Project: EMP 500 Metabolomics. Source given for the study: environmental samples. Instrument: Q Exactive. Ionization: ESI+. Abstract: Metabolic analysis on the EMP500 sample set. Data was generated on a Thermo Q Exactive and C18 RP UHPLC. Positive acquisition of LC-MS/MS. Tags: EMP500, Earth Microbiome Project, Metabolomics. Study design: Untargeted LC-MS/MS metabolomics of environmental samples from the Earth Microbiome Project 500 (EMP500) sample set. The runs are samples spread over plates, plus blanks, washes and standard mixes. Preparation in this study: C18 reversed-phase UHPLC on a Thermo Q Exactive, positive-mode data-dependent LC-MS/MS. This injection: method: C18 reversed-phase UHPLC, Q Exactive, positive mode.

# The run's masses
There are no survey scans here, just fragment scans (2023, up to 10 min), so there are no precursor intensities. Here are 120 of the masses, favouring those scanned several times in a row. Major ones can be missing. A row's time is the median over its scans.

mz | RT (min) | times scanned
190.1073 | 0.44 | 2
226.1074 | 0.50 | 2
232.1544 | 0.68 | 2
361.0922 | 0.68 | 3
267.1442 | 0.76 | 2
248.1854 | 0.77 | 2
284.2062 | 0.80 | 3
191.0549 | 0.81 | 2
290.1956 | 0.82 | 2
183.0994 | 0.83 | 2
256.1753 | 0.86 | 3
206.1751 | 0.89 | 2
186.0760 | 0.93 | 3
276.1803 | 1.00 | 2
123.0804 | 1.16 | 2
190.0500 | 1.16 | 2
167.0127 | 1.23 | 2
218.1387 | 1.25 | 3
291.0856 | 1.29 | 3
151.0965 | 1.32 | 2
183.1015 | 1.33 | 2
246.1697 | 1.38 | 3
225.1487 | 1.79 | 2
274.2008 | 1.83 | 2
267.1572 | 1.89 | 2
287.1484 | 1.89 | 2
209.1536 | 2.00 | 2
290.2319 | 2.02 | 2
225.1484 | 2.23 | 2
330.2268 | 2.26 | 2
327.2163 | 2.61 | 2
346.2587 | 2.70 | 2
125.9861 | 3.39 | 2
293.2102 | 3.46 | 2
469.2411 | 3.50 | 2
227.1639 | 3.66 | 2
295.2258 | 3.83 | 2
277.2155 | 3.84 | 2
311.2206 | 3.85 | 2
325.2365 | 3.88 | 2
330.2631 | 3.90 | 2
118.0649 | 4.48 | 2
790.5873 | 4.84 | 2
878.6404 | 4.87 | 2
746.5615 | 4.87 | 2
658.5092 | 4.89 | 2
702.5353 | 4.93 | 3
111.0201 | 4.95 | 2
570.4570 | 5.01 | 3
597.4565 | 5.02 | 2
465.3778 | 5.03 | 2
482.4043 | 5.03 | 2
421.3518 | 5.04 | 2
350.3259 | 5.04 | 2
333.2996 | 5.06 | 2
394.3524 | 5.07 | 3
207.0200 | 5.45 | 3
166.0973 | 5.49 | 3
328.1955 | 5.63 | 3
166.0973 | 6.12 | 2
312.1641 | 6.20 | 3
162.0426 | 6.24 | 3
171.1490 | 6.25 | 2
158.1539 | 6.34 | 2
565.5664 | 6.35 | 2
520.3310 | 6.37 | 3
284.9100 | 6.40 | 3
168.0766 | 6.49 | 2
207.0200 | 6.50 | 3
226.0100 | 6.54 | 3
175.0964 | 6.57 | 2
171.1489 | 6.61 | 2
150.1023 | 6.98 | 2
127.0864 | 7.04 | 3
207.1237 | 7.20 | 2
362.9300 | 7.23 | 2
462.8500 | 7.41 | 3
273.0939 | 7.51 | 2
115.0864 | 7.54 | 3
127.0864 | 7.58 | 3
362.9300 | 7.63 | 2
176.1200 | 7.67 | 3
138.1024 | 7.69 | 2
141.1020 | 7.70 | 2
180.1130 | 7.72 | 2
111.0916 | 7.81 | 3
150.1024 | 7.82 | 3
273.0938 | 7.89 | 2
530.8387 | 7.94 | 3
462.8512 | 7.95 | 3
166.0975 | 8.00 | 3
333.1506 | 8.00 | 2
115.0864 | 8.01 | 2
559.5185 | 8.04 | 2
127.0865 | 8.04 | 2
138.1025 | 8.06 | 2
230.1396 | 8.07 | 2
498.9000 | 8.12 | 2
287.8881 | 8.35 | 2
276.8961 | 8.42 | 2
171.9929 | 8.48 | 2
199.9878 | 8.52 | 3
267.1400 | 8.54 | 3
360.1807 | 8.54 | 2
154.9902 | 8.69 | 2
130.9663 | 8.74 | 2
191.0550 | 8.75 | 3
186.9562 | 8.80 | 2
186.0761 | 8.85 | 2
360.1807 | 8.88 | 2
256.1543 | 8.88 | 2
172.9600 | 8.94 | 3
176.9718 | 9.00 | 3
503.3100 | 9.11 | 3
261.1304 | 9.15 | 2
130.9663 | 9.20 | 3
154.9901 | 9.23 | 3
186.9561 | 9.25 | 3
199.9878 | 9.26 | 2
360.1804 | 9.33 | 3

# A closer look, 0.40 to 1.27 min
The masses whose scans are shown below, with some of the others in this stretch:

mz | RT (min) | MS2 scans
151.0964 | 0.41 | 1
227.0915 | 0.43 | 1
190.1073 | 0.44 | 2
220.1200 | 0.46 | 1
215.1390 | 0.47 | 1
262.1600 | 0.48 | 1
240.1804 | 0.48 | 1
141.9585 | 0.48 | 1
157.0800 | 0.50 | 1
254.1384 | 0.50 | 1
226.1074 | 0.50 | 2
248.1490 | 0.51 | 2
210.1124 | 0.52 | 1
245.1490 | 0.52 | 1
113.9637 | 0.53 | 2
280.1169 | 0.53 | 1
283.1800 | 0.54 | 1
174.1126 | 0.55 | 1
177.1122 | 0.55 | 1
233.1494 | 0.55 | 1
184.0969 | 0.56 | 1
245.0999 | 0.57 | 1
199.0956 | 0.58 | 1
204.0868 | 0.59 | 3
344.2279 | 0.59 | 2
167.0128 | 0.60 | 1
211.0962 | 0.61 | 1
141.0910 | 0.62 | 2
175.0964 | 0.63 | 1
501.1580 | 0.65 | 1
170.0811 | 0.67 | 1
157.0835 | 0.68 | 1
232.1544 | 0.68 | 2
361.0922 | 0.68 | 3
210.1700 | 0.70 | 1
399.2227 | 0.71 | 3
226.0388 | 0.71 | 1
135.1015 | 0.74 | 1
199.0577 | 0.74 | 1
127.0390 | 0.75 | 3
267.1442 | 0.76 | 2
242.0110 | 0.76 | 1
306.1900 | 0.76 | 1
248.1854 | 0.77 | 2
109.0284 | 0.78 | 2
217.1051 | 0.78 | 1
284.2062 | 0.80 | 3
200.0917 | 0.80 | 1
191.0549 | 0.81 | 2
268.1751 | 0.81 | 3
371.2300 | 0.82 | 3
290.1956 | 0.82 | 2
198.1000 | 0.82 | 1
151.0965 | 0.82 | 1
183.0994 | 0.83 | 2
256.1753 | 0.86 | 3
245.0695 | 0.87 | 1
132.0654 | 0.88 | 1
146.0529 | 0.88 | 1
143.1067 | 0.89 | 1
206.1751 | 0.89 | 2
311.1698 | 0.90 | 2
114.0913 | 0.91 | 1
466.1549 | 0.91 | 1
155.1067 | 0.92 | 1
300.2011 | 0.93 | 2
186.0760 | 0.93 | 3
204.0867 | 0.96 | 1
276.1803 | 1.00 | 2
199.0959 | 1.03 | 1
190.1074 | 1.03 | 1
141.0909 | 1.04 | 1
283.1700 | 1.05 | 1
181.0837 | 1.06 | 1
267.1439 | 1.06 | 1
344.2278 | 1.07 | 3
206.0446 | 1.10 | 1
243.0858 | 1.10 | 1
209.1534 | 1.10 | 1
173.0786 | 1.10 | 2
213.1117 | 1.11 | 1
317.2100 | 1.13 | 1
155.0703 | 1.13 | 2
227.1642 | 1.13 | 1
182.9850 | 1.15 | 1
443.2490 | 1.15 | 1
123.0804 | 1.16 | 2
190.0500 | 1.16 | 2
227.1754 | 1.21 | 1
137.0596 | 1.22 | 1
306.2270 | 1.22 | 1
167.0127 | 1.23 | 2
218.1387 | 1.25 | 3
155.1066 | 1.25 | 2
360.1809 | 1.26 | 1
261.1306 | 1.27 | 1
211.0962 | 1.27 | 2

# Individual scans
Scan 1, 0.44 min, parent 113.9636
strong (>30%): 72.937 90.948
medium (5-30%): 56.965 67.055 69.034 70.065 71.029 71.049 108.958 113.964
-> Probably not a sample metabolite as such: iron adduct ion, FeC2H4NO+.

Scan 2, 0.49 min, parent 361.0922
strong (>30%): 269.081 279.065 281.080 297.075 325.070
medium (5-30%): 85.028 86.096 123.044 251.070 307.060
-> Mass differences fit 2 H2O to 325.070, 3 H2O to 307.060. Fragments with one fitting formula: 123.044 C7H7O2+, 86.096 C5H12N+, 85.028 C4H5O2+. Commonly read as 86.096 (leucine or isoleucine immonium), though other structures fit. Tentative formulas, best first: C19H13N4O4+, score 0.41. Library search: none.

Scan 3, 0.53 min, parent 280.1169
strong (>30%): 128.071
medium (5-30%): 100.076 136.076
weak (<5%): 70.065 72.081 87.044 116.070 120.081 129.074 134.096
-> C14H18NO5+; most likely C14H17NO5 as [M+H]+. No structure assigned.
Peak assignments: m/z 136.076 C8H10NO+; m/z 128.071 C6H10NO2+; m/z 116.070 C5H10NO2+; m/z 100.076 C5H10NO+; m/z 87.044 C4H7O2+

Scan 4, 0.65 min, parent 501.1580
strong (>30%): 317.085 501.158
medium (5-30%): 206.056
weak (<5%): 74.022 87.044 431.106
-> C20H30NaO13+; most likely C20H30O13 as [M+Na]+. No structure assigned.
Peak assignments: m/z 501.158 C20H30NaO13+ (precursor); m/z 317.085 C11H18NaO9+; m/z 206.056 C11H10O4+•; m/z 87.044 C4H7O2+

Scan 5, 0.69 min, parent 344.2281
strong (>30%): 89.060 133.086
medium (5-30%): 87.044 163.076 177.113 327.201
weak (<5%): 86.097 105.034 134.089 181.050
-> Best structure, with high confidence: heptaethylene glycol, OCCOCCOCCOCCOCCOCCOCCO (C14H30O8, [M+NH4]+). Class: Organooxygen compounds.
Possible structures for C14H30O8 [M+NH4]+ (probability): heptaethylene glycol, OCCOCCOCCOCCOCCOCCOCCO, p=0.95; other, p=0.05
Peak assignments: m/z 327.201 C14H31O8+ (NH3 lost); m/z 177.113 C8H17O4+ from *CCOCCOCCOCCO; m/z 163.076 C10H11O2+; m/z 133.086 C6H13O3+ from *CCOCCOCCO; m/z 105.034 C7H5O+; m/z 89.060 C4H9O2+ from *CCOCCO; m/z 87.044 C4H7O2+

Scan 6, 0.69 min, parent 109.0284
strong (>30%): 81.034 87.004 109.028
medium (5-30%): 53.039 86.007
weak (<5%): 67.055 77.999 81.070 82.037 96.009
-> Ion formula C6H5O2+; adduct and structure open.
Possible structures (probability): 1,4-benzoquinone, O=C1C=CC(=O)C=C1 as [M+H]+, p=0.27; 5-Hydroxymethyl-2-furancarboxaldehyde, O=Cc1ccc(CO)o1 as [M+H-H2O]+, p=0.10; 1,2-Benzoquinone, O=C1C=CC=CC1=O as [M+H]+, p=0.06; other, p=0.57
Peak assignments: m/z 109.028 C6H5O2+ (precursor); m/z 81.034 C5H5O+ (CO lost); m/z 53.039 C4H5+ (C2O2 lost)

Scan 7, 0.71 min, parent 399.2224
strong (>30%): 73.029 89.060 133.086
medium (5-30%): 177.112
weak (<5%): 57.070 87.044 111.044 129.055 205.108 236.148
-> C17H35O10+; most likely C17H34O10 as [M+H]+. No structure assigned.
Possible structures for C17H34O10 [M+H]+ (probability): O=COCCOCCOCCOCCOCCOCCOCCOCCO (in silico), p=0.17; O=C(O)CCOCCOCCOCCOCCOCCOCCOCCO, p=0.15; other, p=0.68
Peak assignments: m/z 177.112 C8H17O4+; m/z 133.086 C6H13O3+; m/z 89.060 C4H9O2+; m/z 73.029 C3H5O2+

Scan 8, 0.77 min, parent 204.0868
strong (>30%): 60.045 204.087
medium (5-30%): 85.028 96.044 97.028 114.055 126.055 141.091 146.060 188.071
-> Ion formula C8H14NO5+; adduct and structure open.
Peak assignments: m/z 204.087 C8H14NO5+ (precursor); m/z 126.055 C6H8NO2+ (C2H6O3 lost); m/z 114.055 C5H8NO2+ (C3H6O3 lost); m/z 97.028 C5H5O2+; m/z 96.044 C5H6NO+; m/z 85.028 C4H5O2+; m/z 60.045 C2H6NO+

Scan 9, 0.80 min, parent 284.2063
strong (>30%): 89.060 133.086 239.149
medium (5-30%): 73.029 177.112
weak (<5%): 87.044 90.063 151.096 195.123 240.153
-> C12H30NO6+; most likely C12H26O6 as [M+NH4]+. No structure assigned. Class: Organooxygen compounds.
Possible structures for C12H26O6 [M+NH4]+ (probability): 3,6,9,12,15-Pentaoxaheptadecan-1-ol, CCOCCOCCOCCOCCOCCO, p=0.54; other, p=0.46
Peak assignments: m/z 239.149 C10H23O6+ (C2H7N lost); m/z 195.123 C8H19O5+ (C4H11NO lost); m/z 133.086 C6H13O3+; m/z 89.060 C4H9O2+; m/z 73.029 C3H5O2+

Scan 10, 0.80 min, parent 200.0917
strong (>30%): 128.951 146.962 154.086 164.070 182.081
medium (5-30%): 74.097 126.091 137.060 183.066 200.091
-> Ion formula C9H14NO4+; adduct and structure open.
Possible structures for C9H13NO4 [M+H]+ (probability): Anticapsin, NC(CC1CCC(=O)C2OC12)C(=O)O, p=0.09; NC1(C(=O)O)C(O)CC2CC(=O)CC21, p=0.06; 2-amino-6-methylbicyclo[3.1.0]hexane-2,6-dicarboxylic acid, CC1(C(=O)O)C2CCC(N)(C(=O)O)C21, p=0.03; other, p=0.82
Peak assignments: m/z 200.091 C9H14NO4+ (precursor); m/z 183.066 C9H11O4+ (NH3 lost); m/z 182.081 C9H12NO3+ (H2O lost); m/z 164.070 C9H10NO2+ (2 H2O lost); m/z 154.086 C8H12NO2+ (CH2O2 lost); m/z 137.060 C8H9O2+ (CH5NO2 lost); m/z 126.091 C7H12NO+ (C2H2O3 lost)

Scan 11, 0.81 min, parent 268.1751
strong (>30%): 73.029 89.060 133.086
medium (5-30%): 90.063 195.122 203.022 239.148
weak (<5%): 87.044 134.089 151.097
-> C11H26NO6+; most likely C11H22O6 as [M+NH4]+. No structure assigned.
Possible structures for C11H22O6 [M+NH4]+ (probability): CCOCCOCCOCCOCCOC=O (in silico), p=0.10; 3-[2-[2-[2-(2-hydroxyethoxy)ethoxy]ethoxy]ethoxy]propanal, O=CCCOCCOCCOCCOCCO, p=0.09; 2-[2-[2-[2-(oxiran-2-ylmethoxy)ethoxy]ethoxy]ethoxy]ethanol, OCCOCCOCCOCCOCC1CO1, p=0.04; other, p=0.77
Peak assignments: m/z 239.148 C10H23O6+ (CH3N lost); m/z 195.122 C8H19O5+ (C3H7NO lost); m/z 133.086 C6H13O3+; m/z 89.060 C4H9O2+; m/z 73.029 C3H5O2+

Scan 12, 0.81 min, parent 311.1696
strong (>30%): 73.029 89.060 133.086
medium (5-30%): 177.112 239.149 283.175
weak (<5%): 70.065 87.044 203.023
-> C13H27O8+; most likely C13H26O8 as [M+H]+. No structure assigned.
Possible structures for C13H26O8 [M+H]+ (probability): O=COCCOCCOCCOCCOCCOCCO, p=0.58; O=C(O)CCOCCOCCOCCOCCOCCO, p=0.03; other, p=0.39
Peak assignments: m/z 283.175 C12H27O7+ (CO lost); m/z 239.149 C10H23O6+ (C3H4O2 lost); m/z 177.112 C8H17O4+; m/z 133.086 C6H13O3+; m/z 89.060 C4H9O2+; m/z 73.029 C3H5O2+

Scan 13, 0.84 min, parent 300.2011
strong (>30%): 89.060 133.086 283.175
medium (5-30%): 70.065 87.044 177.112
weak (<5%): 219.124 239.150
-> Best structure, with high confidence: Hexaethylene glycol, OCCOCCOCCOCCOCCOCCO (C12H26O7, [M+NH4]+). Class: Organooxygen compounds.
Possible structures for C12H26O7 [M+NH4]+ (probability): Hexaethylene glycol, OCCOCCOCCOCCOCCOCCO, p=0.93; other, p=0.07
Peak assignments: m/z 283.175 C12H27O7+ (NH3 lost); m/z 133.086 C6H13O3+ from *CCOCCOCCO; m/z 89.060 C4H9O2+ from *CCOCCO; m/z 87.044 C4H7O2+

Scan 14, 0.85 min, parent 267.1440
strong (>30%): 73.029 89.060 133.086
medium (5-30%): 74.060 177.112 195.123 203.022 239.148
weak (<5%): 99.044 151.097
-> C11H23O7+; most likely C11H22O7 as [M+H]+. No structure assigned. Class: Carboxylic acids and derivatives.
Possible structures for C11H22O7 [M+H]+ (probability): O=COCCOCCOCCOCCOCCO (in silico), p=0.22; other, p=0.78
Peak assignments: m/z 239.148 C10H23O6+ (CO lost); m/z 195.123 C8H19O5+ (C3H4O2 lost); m/z 177.112 C8H17O4+ (C3H6O3 lost); m/z 151.097 C6H15O4+; m/z 133.086 C6H13O3+; m/z 99.044 C5H7O2+; m/z 89.060 C4H9O2+; m/z 73.029 C3H5O2+

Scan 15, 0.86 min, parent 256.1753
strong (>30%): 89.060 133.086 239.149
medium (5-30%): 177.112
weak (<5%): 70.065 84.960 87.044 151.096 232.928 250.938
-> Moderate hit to pentaethylene glycol, C(COCCOCCO)OCCOCCO; C10H22O6 as [M+NH4]+. The formula is firmer than the structure.
Peak assignments: m/z 177.112 C8H17O4+; m/z 133.086 C6H13O3+; m/z 89.060 C4H9O2+; m/z 87.044 C4H7O2+

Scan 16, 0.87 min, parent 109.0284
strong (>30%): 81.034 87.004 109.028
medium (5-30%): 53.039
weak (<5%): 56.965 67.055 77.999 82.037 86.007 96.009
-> Ion formula C6H5O2+; adduct and structure open.
Possible structures (probability): 1,4-benzoquinone, O=C1C=CC(=O)C=C1 as [M+H]+, p=0.27; 5-Hydroxymethyl-2-furancarboxaldehyde, O=Cc1ccc(CO)o1 as [M+H-H2O]+, p=0.10; 1,2-Benzoquinone, O=C1C=CC=CC1=O as [M+H]+, p=0.06; other, p=0.57
Peak assignments: m/z 109.028 C6H5O2+ (precursor); m/z 81.034 C5H5O+ (CO lost); m/z 53.039 C4H5+ (C2O2 lost)

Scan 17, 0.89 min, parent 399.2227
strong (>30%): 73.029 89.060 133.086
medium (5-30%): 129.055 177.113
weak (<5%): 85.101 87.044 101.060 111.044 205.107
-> C17H35O10+; most likely C17H34O10 as [M+H]+. No structure assigned.
Possible structures for C17H34O10 [M+H]+ (probability): O=COCCOCCOCCOCCOCCOCCOCCOCCO (in silico), p=0.17; O=C(O)CCOCCOCCOCCOCCOCCOCCOCCO, p=0.15; other, p=0.68
Peak assignments: m/z 177.113 C8H17O4+; m/z 133.086 C6H13O3+; m/z 129.055 C6H9O3+; m/z 89.060 C4H9O2+; m/z 73.029 C3H5O2+

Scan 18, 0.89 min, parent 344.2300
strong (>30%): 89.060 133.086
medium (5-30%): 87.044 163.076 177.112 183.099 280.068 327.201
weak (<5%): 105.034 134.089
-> Best structure, with high confidence: heptaethylene glycol, OCCOCCOCCOCCOCCOCCOCCO (C14H30O8, [M+NH4]+). Class: Organooxygen compounds.
Possible structures for C14H30O8 [M+NH4]+ (probability): heptaethylene glycol, OCCOCCOCCOCCOCCOCCOCCO, p=0.94; other, p=0.06
Peak assignments: m/z 327.201 C14H31O8+ (NH3 lost); m/z 177.112 C8H17O4+ from *CCOCCOCCOCCO; m/z 163.076 C10H11O2+; m/z 133.086 C6H13O3+ from *CCOCCOCCO; m/z 89.060 C4H9O2+ from *CCOCCO; m/z 87.044 C4H7O2+

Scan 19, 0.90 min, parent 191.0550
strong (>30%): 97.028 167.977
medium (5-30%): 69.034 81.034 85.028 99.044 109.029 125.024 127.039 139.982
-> Ion formula C7H11O6+; adduct and structure open.
Peak assignments: m/z 127.039 C6H7O3+ (CH2O2 + H2O lost); m/z 125.024 C6H5O3+; m/z 109.029 C6H5O2+; m/z 99.044 C5H7O2+ (C2H4O4 lost); m/z 97.028 C5H5O2+ (C2H6O4 lost); m/z 85.028 C4H5O2+; m/z 81.034 C5H5O+; m/z 69.034 C4H5O+

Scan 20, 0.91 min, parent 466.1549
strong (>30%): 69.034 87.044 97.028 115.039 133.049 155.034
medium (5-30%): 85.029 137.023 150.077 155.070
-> Ion formula C18H28NO13+; adduct and structure open.
Peak assignments: m/z 155.070 C8H11O3+; m/z 155.034 C7H7O4+; m/z 150.077 C5H12NO4+; m/z 137.023 C7H5O3+; m/z 133.049 C5H9O4+; m/z 115.039 C5H7O3+; m/z 97.028 C5H5O2+; m/z 87.044 C4H7O2+; m/z 85.029 C4H5O2+; m/z 69.034 C4H5O+

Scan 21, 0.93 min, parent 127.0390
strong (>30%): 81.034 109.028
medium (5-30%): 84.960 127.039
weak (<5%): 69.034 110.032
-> Ion formula C6H7O3+; adduct and structure open.
Peak assignments: m/z 127.039 C6H7O3+ (precursor); m/z 109.028 C6H5O2+ (H2O lost); m/z 81.034 C5H5O+ (CH2O2 lost)

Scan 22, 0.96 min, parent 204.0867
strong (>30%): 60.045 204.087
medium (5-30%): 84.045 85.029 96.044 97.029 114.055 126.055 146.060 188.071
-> Ion formula C8H14NO5+; adduct and structure open.
Peak assignments: m/z 204.087 C8H14NO5+ (precursor); m/z 126.055 C6H8NO2+ (C2H6O3 lost); m/z 114.055 C5H8NO2+ (C3H6O3 lost); m/z 97.029 C5H5O2+; m/z 96.044 C5H6NO+; m/z 85.029 C4H5O2+; m/z 84.045 C4H6NO+; m/z 60.045 C2H6NO+

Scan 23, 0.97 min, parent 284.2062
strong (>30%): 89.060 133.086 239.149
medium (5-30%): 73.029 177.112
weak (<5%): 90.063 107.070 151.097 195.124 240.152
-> C12H30NO6+; most likely C12H26O6 as [M+NH4]+. No structure assigned. Class: Organooxygen compounds.
Possible structures for C12H26O6 [M+NH4]+ (probability): 3,6,9,12,15-Pentaoxaheptadecan-1-ol, CCOCCOCCOCCOCCOCCO, p=0.54; other, p=0.46
Peak assignments: m/z 239.149 C10H23O6+ (C2H7N lost); m/z 151.097 C6H15O4+; m/z 133.086 C6H13O3+; m/z 89.060 C4H9O2+; m/z 73.029 C3H5O2+

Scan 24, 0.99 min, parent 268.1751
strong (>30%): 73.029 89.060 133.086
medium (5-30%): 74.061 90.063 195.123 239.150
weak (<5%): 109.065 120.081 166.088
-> C11H26NO6+; most likely C11H22O6 as [M+NH4]+. No structure assigned.
Possible structures for C11H22O6 [M+NH4]+ (probability): CCOCCOCCOCCOCCOC=O (in silico), p=0.10; 3-[2-[2-[2-(2-hydroxyethoxy)ethoxy]ethoxy]ethoxy]propanal, O=CCCOCCOCCOCCOCCO, p=0.09; 2-[2-[2-[2-(oxiran-2-ylmethoxy)ethoxy]ethoxy]ethoxy]ethanol, OCCOCCOCCOCCOCC1CO1, p=0.04; other, p=0.77
Peak assignments: m/z 195.123 C8H19O5+ (C3H7NO lost); m/z 133.086 C6H13O3+; m/z 89.060 C4H9O2+; m/z 73.029 C3H5O2+

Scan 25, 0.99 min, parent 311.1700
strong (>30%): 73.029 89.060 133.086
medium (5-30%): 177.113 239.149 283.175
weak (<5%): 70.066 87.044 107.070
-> C13H27O8+; most likely C13H26O8 as [M+H]+. No structure assigned. Class: Carboxylic acids and derivatives.
Possible structures for C13H26O8 [M+H]+ (probability): O=COCCOCCOCCOCCOCCOCCO, p=0.58; O=C(O)CCOCCOCCOCCOCCOCCO, p=0.03; other, p=0.39
Peak assignments: m/z 283.175 C12H27O7+ (CO lost); m/z 239.149 C10H23O6+ (C3H4O2 lost); m/z 177.113 C8H17O4+; m/z 133.086 C6H13O3+; m/z 89.060 C4H9O2+; m/z 87.044 C4H7O2+; m/z 73.029 C3H5O2+

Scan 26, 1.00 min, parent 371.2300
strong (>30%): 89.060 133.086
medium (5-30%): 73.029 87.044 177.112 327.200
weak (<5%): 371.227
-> [M+H]+ of C16H34O9; probably Octaethylene glycol, OCCOCCOCCOCCOCCOCCOCCOCCO or a near isomer.
Possible structures for C16H34O9 [M+H]+ (probability): Octaethylene glycol, OCCOCCOCCOCCOCCOCCOCCOCCO, p=0.46; other, p=0.54
Peak assignments: m/z 371.227 C16H35O9+ (precursor); m/z 327.200 C14H31O8+ (C2H4O lost); m/z 177.112 C8H17O4+; m/z 133.086 C6H13O3+; m/z 89.060 C4H9O2+; m/z 87.044 C4H7O2+; m/z 73.029 C3H5O2+

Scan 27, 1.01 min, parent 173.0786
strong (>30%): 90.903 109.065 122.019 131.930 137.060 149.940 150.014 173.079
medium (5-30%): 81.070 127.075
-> Best ion formula, uncertain: C6H14NaO4+. This scan alone may not settle the call. Some main peaks are unassigned, so the spectrum may be mixed.

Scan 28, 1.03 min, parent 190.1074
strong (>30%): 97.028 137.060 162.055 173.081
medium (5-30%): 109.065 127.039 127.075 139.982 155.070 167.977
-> C8H16NO4+; most likely C8H12O4 as [M+NH4]+. No structure assigned.
Peak assignments: m/z 173.081 C8H13O4+ (NH3 lost); m/z 155.070 C8H11O3+ (H2O + NH3 lost); m/z 137.060 C8H9O2+ (2 H2O + NH3 lost); m/z 127.075 C7H11O2+ (CH5NO2 lost); m/z 127.039 C6H7O3+; m/z 109.065 C7H9O+; m/z 97.028 C5H5O2+

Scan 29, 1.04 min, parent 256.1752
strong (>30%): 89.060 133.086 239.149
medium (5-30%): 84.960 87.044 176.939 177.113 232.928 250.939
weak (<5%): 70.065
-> Likely pentaethylene glycol, OCCOCCOCCOCCOCCO (C10H22O6, [M+NH4]+). Class: Organooxygen compounds.
Possible structures for C10H22O6 [M+NH4]+ (probability): pentaethylene glycol, OCCOCCOCCOCCOCCO, p=0.89; other, p=0.11
Peak assignments: m/z 239.149 C10H23O6+ (NH3 lost); m/z 177.113 C8H17O4+ from *CCOCCOCCOCCO; m/z 133.086 C6H13O3+ from *CCOCCOCCO; m/z 89.060 C4H9O2+ from *CCOCCO; m/z 87.044 C4H7O2+

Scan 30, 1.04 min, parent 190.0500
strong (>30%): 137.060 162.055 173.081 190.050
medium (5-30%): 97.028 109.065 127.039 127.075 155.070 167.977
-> Tentatively Kynurenic acid, O=C(O)c1cc(=O)c2ccccc2[nH]1 (C10H7NO3, [M+H]+).
Possible structures for C10H7NO3 [M+H]+ (probability): Kynurenic acid, O=C(O)c1cc(=O)c2ccccc2[nH]1, p=0.59; 8-hydroxy-2-quinolinecarboxylic acid, O=C(O)c1ccc2cccc(O)c2n1, p=0.06; other, p=0.35
Peak assignments: m/z 190.050 C10H8NO3+ (precursor); m/z 162.055 C9H8NO2+ (CO lost); m/z 97.028 C5H5O2+ (C5H3NO lost)

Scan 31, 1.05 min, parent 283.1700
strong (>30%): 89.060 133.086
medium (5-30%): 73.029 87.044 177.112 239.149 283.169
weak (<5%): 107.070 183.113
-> Fragments with one fitting formula: 133.086 C6H13O3+, 89.060 C4H9O2+, 87.044 C4H7O2+, 73.029 C3H5O2+. Commonly read as 133.086 (polyethylene glycol unit), 89.060 (polyethylene glycol unit), though other structures fit. No formula scored well. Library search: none.

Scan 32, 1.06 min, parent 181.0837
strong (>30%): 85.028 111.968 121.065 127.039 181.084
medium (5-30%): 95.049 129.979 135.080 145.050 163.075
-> Fragments with one fitting formula: 85.028 C4H5O2+. No formula scored well. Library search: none.

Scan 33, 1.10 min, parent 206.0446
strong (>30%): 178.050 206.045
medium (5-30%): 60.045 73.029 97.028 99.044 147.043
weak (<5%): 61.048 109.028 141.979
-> Ion formula C10H8NO4+; adduct and structure open.
Possible structures for C10H7NO4 [M+H]+ (probability): xanthurenic acid, O=C(O)c1cc(O)c2cccc(O)c2n1, p=0.35; 2-acetylfuro[3,2-c]pyridine-6-carboxylic acid, CC(=O)c1cc2cnc(C(=O)O)cc2o1, p=0.04; other, p=0.61
Peak assignments: m/z 206.045 C10H8NO4+ (precursor); m/z 178.050 C9H8NO3+ (CO lost); m/z 109.028 C6H5O2+ (C4H3NO2 lost); m/z 97.028 C5H5O2+

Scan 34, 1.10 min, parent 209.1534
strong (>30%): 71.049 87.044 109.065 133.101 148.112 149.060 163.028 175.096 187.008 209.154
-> Fragments with one fitting formula: 148.112 C10H14N+, 133.101 C10H13+, 109.065 C7H9O+, 87.044 C4H7O2+, 71.049 C4H7O+. No formula scored well. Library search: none.

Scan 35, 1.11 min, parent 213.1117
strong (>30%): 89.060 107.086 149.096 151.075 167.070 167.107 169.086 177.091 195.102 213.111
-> Mass differences fit H2O to 195.102, 2 H2O to 177.091, CH2O2 to 167.107, C2H6O to 167.070. Fragments with one fitting formula: 149.096 C10H13O+, 107.086 C8H11+, 89.060 C4H9O2+. Commonly read as 89.060 (polyethylene glycol unit), though other structures fit. No formula scored well. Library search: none.

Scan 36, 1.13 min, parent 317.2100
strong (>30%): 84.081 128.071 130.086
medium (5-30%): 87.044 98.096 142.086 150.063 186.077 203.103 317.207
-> Fragments with one fitting formula: 98.096 C6H12N+, 87.044 C4H7O2+, 84.081 C5H10N+. Commonly read as 84.081 (lysine or pipecolate immonium), though other structures fit. No formula scored well. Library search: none.

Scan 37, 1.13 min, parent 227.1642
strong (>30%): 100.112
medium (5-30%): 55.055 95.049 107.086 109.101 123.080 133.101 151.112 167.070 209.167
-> C13H23O3+; most likely C13H22O3 as [M+H]+. No structure assigned. Some main peaks are unassigned, so the spectrum may be mixed.

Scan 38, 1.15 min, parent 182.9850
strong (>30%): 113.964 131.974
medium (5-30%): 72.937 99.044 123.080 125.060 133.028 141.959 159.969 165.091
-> Probably not a sample metabolite as such: iron adduct ion, FeC5H7N2O2+. This scan alone may not settle the call.

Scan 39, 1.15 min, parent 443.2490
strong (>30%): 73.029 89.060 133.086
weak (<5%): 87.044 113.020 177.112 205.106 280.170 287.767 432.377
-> C19H39O11+; most likely C19H38O11 as [M+H]+. No structure assigned.
Possible structures for C19H38O11 [M+H]+ (probability): O=COCCOCCOCCOCCOCCOCCOCCOCCOCCO (in silico), p=0.17; O=C(O)CCOCCOCCOCCOCCOCCOCCOCCOCCO, p=0.05; other, p=0.78
Peak assignments: m/z 177.112 C8H17O4+; m/z 133.086 C6H13O3+; m/z 89.060 C4H9O2+; m/z 87.044 C4H7O2+; m/z 73.029 C3H5O2+

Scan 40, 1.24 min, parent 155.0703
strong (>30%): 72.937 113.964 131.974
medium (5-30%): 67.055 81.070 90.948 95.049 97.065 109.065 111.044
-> Ion formula C8H11O3+; adduct and structure open.

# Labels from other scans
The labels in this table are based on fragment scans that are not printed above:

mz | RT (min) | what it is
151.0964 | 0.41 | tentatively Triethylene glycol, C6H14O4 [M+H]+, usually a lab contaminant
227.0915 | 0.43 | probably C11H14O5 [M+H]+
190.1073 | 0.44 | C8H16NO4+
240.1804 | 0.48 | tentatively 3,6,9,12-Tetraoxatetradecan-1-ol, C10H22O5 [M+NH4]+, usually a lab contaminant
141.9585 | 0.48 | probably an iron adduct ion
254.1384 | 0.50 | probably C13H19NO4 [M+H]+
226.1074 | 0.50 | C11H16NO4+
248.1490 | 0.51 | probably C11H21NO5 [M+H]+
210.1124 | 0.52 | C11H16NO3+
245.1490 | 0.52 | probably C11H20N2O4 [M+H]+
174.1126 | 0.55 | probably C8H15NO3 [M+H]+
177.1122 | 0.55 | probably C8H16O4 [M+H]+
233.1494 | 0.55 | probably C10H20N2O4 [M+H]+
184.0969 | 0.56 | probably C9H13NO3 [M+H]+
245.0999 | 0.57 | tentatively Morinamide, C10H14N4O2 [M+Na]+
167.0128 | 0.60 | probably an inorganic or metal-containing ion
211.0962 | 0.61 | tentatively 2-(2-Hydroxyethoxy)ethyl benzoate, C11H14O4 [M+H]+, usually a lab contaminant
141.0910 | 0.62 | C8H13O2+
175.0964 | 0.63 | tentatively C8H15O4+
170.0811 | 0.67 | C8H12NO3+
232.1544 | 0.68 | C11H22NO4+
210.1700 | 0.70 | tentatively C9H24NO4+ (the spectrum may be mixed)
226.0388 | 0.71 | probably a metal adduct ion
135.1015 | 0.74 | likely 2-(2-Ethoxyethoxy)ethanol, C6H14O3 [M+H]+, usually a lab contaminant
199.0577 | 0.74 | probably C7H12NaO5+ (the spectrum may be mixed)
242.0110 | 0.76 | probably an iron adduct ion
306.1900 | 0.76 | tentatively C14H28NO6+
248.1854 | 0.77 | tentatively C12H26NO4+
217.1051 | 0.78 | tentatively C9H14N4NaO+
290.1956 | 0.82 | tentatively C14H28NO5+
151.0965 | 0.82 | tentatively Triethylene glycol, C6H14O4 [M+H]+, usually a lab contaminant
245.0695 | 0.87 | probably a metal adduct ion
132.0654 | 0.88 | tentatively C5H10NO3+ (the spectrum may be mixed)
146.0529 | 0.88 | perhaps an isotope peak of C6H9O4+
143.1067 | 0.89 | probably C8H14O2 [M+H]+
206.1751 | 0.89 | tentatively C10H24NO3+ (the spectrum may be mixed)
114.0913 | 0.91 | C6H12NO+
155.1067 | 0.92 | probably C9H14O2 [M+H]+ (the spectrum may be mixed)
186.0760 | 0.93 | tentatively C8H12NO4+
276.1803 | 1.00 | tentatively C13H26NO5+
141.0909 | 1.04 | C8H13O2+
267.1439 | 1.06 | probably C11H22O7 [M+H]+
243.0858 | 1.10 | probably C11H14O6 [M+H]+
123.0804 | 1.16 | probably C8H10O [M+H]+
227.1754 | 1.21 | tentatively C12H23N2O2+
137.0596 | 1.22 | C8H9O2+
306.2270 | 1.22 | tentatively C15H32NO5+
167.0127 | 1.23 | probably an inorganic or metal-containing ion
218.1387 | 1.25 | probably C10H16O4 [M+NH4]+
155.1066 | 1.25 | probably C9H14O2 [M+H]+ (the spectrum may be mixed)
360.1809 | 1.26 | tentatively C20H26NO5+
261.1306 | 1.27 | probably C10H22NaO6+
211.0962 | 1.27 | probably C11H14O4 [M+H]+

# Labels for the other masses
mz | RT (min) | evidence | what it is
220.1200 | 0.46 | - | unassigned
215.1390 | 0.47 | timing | probably [M+H-H2O]+ of the molecule that gives 233.1494 (C10H20N2O4)
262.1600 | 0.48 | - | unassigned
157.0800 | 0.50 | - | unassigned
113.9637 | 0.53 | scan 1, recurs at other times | probably an iron adduct ion (perhaps background, or a peak's tail)
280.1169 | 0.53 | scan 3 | probably C14H17NO5 [M+H]+
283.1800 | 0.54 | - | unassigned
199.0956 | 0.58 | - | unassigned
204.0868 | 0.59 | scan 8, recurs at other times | C8H14NO5+ (perhaps background, or a peak's tail)
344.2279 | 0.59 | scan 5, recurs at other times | heptaethylene glycol, C14H30O8 [M+NH4]+, usually a lab contaminant (perhaps background, or a peak's tail)
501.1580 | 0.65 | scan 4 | probably C20H30O13 [M+Na]+
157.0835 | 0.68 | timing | probably [M+Na]+ of the molecule that gives 135.1015 (likely 2-(2-Ethoxyethoxy)ethanol), usually a lab contaminant
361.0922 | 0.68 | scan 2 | unassigned
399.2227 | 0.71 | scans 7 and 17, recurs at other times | probably C17H34O10 [M+H]+ (perhaps background, or a peak's tail)
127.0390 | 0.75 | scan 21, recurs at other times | C6H7O3+ (perhaps background, or a peak's tail)
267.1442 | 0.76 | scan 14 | probably C11H22O7 [M+H]+
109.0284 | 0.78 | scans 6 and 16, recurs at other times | C6H5O2+ (perhaps background, or a peak's tail)
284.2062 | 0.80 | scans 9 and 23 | probably C12H26O6 [M+NH4]+
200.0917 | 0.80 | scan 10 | C9H14NO4+
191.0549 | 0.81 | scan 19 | C7H11O6+
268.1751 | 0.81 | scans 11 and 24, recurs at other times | probably C11H22O6 [M+NH4]+ (perhaps background, or a peak's tail)
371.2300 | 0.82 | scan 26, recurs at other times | likely Octaethylene glycol or an isomer, C16H34O9 [M+H]+, usually a lab contaminant (perhaps background, or a peak's tail)
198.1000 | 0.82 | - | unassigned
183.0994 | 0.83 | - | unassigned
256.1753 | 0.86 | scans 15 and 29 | likely pentaethylene glycol, C10H22O6 [M+NH4]+, usually a lab contaminant
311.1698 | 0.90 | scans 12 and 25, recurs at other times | probably C13H26O8 [M+H]+ (perhaps background, or a peak's tail)
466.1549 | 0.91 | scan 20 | C18H28NO13+
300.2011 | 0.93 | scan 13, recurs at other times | Hexaethylene glycol, C12H26O7 [M+NH4]+, usually a lab contaminant (perhaps background, or a peak's tail)
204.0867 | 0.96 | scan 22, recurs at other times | C8H14NO5+ (perhaps background, or a peak's tail)
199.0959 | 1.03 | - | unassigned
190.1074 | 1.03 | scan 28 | probably C8H12O4 [M+NH4]+
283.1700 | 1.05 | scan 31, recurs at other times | unassigned (perhaps background, or a peak's tail)
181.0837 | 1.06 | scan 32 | unassigned
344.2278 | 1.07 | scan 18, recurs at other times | heptaethylene glycol, C14H30O8 [M+NH4]+, usually a lab contaminant (perhaps background, or a peak's tail)
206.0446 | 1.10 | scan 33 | C10H8NO4+
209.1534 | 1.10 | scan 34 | unassigned
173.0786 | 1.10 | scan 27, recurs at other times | tentatively C6H14NaO4+ (the spectrum may be mixed) (perhaps background, or a peak's tail)
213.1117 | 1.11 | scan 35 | unassigned
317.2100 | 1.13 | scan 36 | unassigned
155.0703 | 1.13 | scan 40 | probably C8H11O3+
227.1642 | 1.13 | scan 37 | probably C13H22O3 [M+H]+ (the spectrum may be mixed)
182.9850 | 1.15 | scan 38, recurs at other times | probably an iron adduct ion (perhaps background, or a peak's tail)
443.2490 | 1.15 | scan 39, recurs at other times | probably C19H38O11 [M+H]+ (perhaps background, or a peak's tail)
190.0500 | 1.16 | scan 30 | tentatively Kynurenic acid, C10H7NO3 [M+H]+

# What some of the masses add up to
- At 0.55 min, 2 masses probably come from one molecule, C10H20N2O4: 233.1494 [M+H]+ and 215.1390 [M+H-H2O]+.
- At 0.74 min, 2 masses probably come from one molecule, likely 2-(2-Ethoxyethoxy)ethanol (C6H14O3), usually a lab contaminant: 135.1015 [M+H]+ and 157.0835 [M+Na]+.